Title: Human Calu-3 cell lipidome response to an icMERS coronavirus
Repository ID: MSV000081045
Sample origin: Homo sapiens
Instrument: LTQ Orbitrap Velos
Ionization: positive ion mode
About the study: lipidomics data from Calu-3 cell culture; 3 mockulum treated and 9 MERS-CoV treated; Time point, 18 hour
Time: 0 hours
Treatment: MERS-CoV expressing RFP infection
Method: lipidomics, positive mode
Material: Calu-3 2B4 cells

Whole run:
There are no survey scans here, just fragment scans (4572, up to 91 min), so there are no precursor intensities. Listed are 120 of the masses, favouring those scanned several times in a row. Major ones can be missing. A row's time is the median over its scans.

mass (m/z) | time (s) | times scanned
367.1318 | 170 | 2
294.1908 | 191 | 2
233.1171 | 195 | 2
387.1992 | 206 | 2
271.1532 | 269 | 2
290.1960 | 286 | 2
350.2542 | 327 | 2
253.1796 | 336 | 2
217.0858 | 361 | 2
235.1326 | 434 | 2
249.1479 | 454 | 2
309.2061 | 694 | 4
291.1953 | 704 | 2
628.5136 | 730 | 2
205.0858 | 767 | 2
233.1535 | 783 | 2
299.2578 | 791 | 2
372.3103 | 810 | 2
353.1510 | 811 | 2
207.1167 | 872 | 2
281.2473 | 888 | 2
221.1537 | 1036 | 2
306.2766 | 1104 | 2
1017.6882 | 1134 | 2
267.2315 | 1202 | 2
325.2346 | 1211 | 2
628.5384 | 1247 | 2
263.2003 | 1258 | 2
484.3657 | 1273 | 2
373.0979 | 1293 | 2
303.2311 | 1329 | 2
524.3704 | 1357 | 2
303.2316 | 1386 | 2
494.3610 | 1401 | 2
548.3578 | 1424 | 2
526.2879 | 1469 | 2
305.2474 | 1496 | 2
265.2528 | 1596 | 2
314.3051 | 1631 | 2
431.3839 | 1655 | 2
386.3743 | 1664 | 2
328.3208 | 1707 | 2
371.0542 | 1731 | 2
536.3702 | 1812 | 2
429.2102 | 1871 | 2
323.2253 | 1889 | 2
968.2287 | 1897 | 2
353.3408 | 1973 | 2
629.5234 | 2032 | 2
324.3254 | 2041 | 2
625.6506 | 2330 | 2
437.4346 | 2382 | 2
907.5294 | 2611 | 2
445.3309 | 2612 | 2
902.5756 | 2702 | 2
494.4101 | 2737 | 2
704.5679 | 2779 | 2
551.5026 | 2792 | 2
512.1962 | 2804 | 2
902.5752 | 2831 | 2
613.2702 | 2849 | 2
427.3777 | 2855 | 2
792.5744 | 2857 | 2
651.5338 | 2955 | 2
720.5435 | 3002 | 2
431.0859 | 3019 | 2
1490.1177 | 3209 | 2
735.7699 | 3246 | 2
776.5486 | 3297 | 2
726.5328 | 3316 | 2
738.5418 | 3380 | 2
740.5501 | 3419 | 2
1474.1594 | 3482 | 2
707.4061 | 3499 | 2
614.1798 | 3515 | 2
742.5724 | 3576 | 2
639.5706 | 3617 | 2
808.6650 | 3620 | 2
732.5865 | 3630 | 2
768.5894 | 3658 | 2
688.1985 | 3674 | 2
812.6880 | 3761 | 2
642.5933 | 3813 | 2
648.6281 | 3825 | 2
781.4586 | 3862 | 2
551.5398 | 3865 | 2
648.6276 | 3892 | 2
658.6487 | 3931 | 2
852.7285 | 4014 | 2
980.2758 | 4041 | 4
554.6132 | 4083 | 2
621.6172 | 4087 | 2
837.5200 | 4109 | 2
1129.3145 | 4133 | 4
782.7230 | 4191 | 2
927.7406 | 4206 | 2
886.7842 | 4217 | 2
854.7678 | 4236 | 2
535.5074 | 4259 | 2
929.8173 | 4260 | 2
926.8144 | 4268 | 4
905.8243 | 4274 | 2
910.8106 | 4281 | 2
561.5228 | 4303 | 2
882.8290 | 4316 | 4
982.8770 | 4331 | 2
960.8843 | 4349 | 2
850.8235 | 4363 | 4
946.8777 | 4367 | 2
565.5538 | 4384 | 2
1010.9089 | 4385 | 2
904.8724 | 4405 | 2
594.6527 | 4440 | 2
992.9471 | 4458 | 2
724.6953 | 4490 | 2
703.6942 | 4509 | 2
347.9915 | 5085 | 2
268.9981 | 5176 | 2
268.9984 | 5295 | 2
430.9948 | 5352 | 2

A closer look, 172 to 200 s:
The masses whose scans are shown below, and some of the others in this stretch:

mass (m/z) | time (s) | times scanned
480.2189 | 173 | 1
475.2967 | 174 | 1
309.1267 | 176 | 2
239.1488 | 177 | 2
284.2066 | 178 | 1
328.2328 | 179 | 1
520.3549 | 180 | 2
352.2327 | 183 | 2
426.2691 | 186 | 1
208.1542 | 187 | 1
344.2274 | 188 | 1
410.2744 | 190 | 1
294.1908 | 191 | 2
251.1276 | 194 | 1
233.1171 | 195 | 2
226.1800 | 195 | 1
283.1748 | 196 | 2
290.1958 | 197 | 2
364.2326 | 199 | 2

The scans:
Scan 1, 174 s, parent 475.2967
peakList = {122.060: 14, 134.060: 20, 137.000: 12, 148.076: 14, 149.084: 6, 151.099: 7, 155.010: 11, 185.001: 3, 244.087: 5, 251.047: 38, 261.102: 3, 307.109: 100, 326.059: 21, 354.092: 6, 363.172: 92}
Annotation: Likely formula C28H43O4P ([M+H]+, ion C28H44O4P+). Confidence 0.88. Class: Organic phosphoric acids and derivatives. This scan alone may not settle the call.
Chance of each structure for C28H43O4P [M+H]+:
bis(2,4-ditert-butylphenyl) hydrogen phosphate, CC(C)(C)c1ccc(OP(=O)(O)Oc2ccc(C(C)(C)C)cc2C(C)(C)C)c(C(C)(C)C)c1: 31%
bis(4-tert-butylphenyl) 2-ethylhexyl phosphate, CCCCC(CC)COP(=O)(Oc1ccc(C(C)(C)C)cc1)Oc1ccc(C(C)(C)C)cc1: 8%
CC(C)(C)CC(C)(C)c1ccc(OP(=O)(O)Oc2ccc(C(C)(C)CC(C)(C)C)cc2)cc1: 4%
none of these: 57%
Fragment ions:
363.172 = C20H28O4P+ (loss of C8H16)
307.109 = C16H20O4P+ (loss of C12H24)
251.047 = C12H12O4P+
137.000 = C3H6O4P+

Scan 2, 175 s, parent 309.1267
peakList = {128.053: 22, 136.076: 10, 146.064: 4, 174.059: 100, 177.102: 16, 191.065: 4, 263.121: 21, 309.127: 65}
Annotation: Likely benzylpenilloic acid, CC1(C)SC(CNC(=O)Cc2ccccc2)NC1C(=O)O (C15H20N2O3S, [M+H]+). Confidence 0.78.
Chance of each structure for C15H20N2O3S [M+H]+:
benzylpenilloic acid, CC1(C)SC(CNC(=O)Cc2ccccc2)NC1C(=O)O: 78%
none of these: 22%
Fragment ions:
309.127 = C15H21N2O3S+ (precursor)
263.121 = C14H19N2OS+ (loss of CH2O2)
177.102 = C10H13N2O+ (loss of C5H8O2S)
174.059 = C7H12NO2S+ (loss of C8H9NO)
136.076 = C8H10NO+ (loss of C7H11NO2S)
128.053 = C6H10NS+ (loss of C9H11NO3)

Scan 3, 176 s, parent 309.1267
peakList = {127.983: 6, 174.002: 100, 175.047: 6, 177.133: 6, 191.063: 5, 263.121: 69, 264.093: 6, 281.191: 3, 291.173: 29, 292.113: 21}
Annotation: Tentative composition C15H21N2O3S+.

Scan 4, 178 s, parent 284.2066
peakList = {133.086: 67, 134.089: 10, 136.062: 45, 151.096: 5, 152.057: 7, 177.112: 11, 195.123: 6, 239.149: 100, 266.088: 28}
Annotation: Tentative composition C12H30NO6+. Confidence 0.66.
Fragment ions:
239.149 = C10H23O6+ (loss of C2H7N)
195.123 = C8H19O5+ (loss of C4H11NO)
151.096 = C6H15O4+ (loss of C6H15NO2)
133.086 = C6H13O3+

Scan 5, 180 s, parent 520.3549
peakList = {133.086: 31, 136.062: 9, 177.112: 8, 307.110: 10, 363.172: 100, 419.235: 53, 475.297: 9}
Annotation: [M+NH4]+ of C30H47O4P; best candidate, uncertain: bis(2,4-ditert-butylphenyl) ethyl phosphate, CCOP(=O)(Oc1ccc(C(C)(C)C)cc1C(C)(C)C)Oc1ccc(C(C)(C)C)cc1C(C)(C)C. Confidence 0.61.
Chance of each structure for C30H47O4P [M+NH4]+:
bis(2,4-ditert-butylphenyl) ethyl phosphate, CCOP(=O)(Oc1ccc(C(C)(C)C)cc1C(C)(C)C)Oc1ccc(C(C)(C)C)cc1C(C)(C)C: 61%
none of these: 39%
Fragment ions:
475.297 = C28H44O4P+ (loss of C2H7N)
419.235 = C24H36O4P+ (loss of C6H15N)
363.172 = C20H28O4P+ (loss of C10H23N)
307.110 = C16H20O4P+

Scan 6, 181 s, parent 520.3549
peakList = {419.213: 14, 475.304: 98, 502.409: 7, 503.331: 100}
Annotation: Tentative composition C30H51NO4P+. This scan alone may not settle the call. Some main peaks are unassigned, so the spectrum may be mixed.

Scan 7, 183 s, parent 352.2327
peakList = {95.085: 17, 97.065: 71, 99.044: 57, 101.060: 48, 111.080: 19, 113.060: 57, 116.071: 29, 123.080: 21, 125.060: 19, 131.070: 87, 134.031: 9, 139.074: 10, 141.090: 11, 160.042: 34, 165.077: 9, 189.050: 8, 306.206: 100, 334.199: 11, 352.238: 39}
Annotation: Ion formula C16H34NO7+; adduct and structure open. Confidence 0.98.
Fragment ions:
131.070 = C6H11O3+
125.060 = C7H9O2+
123.080 = C8H11O+
113.060 = C6H9O2+
111.080 = C7H11O+
101.060 = C5H9O2+
99.044 = C5H7O2+
97.065 = C6H9O+
95.085 = C7H11+

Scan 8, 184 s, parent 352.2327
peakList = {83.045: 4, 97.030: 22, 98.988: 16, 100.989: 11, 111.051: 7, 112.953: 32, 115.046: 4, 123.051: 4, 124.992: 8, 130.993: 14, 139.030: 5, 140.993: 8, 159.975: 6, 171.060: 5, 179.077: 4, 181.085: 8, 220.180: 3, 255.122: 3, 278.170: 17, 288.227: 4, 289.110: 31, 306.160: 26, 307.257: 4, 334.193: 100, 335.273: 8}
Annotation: Ion formula C16H34NO7+; adduct and structure open. This scan alone may not settle the call. Some main peaks are unassigned, so the spectrum may be mixed.

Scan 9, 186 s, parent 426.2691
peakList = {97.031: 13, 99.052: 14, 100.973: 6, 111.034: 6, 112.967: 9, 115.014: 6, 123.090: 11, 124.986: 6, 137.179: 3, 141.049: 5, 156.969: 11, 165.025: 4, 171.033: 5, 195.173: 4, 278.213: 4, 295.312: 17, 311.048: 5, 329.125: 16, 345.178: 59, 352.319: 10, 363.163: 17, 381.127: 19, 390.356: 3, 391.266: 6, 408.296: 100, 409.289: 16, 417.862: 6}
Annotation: Tentative composition C19H40NO9+. This scan alone may not settle the call. Some main peaks are unassigned, so the spectrum may be mixed.

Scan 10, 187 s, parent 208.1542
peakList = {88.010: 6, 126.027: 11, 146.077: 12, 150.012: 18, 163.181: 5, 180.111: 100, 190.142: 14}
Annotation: Tentative composition C9H22NO4+. This scan alone may not settle the call. Some main peaks are unassigned, so the spectrum may be mixed.

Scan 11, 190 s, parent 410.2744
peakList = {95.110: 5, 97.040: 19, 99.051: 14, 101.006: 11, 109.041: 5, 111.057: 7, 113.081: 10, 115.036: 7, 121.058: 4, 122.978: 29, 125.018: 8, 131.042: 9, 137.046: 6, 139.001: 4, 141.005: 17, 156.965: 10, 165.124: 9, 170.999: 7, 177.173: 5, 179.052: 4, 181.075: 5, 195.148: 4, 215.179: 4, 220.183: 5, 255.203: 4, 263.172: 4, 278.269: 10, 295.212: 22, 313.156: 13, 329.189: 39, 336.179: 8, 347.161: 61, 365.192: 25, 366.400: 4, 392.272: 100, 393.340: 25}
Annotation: Tentative composition C19H40NO8+. This scan alone may not settle the call. Some main peaks are unassigned, so the spectrum may be mixed.

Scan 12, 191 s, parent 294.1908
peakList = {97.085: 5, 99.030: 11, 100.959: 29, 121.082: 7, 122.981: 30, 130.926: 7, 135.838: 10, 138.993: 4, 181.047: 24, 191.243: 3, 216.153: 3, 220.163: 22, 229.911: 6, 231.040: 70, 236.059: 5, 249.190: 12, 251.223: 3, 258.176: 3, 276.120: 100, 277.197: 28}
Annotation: Tentative composition C13H28NO6+. This scan alone may not settle the call. Some main peaks are unassigned, so the spectrum may be mixed.

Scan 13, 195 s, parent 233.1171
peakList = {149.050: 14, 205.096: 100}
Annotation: Ion formula C14H17O3+; adduct and structure open. This scan alone may not settle the call. Some main peaks are unassigned, so the spectrum may be mixed.

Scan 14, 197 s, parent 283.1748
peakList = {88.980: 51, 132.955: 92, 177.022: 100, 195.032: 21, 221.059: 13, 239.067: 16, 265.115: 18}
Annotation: Ion formula C12H27O7+; adduct and structure open. This scan alone may not settle the call. Some main peaks are unassigned, so the spectrum may be mixed.

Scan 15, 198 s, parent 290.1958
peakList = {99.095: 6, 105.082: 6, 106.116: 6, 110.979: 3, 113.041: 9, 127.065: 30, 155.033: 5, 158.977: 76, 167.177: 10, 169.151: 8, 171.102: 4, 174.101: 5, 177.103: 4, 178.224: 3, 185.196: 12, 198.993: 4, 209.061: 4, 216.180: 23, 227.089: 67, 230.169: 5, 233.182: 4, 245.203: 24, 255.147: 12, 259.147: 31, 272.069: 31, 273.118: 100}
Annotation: Tentative composition C14H28NO5+. This scan alone may not settle the call.

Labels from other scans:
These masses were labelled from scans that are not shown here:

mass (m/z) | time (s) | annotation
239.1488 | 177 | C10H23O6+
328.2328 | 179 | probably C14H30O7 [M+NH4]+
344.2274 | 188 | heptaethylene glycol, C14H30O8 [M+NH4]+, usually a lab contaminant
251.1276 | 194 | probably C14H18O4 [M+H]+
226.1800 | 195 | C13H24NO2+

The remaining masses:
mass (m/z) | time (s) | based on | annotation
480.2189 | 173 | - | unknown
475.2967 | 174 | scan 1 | probably C28H43O4P [M+H]+
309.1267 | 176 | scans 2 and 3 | likely benzylpenilloic acid, C15H20N2O3S [M+H]+
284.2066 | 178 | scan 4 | tentatively C12H30NO6+
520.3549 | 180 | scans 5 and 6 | tentatively bis(2,4-ditert-butylphenyl) ethyl phosphate, C30H47O4P [M+NH4]+, usually a lab contaminant
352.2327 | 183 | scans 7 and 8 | C16H34NO7+
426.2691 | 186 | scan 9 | tentatively C19H40NO9+ (the spectrum may be mixed)
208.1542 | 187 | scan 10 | tentatively C9H22NO4+ (the spectrum may be mixed)
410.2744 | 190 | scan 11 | tentatively C19H40NO8+ (the spectrum may be mixed)
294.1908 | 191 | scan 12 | tentatively C13H28NO6+ (the spectrum may be mixed)
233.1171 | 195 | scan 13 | probably C14H17O3+ (the spectrum may be mixed)
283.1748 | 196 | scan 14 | probably C12H27O7+ (the spectrum may be mixed)
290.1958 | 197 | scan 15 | tentatively C14H28NO5+
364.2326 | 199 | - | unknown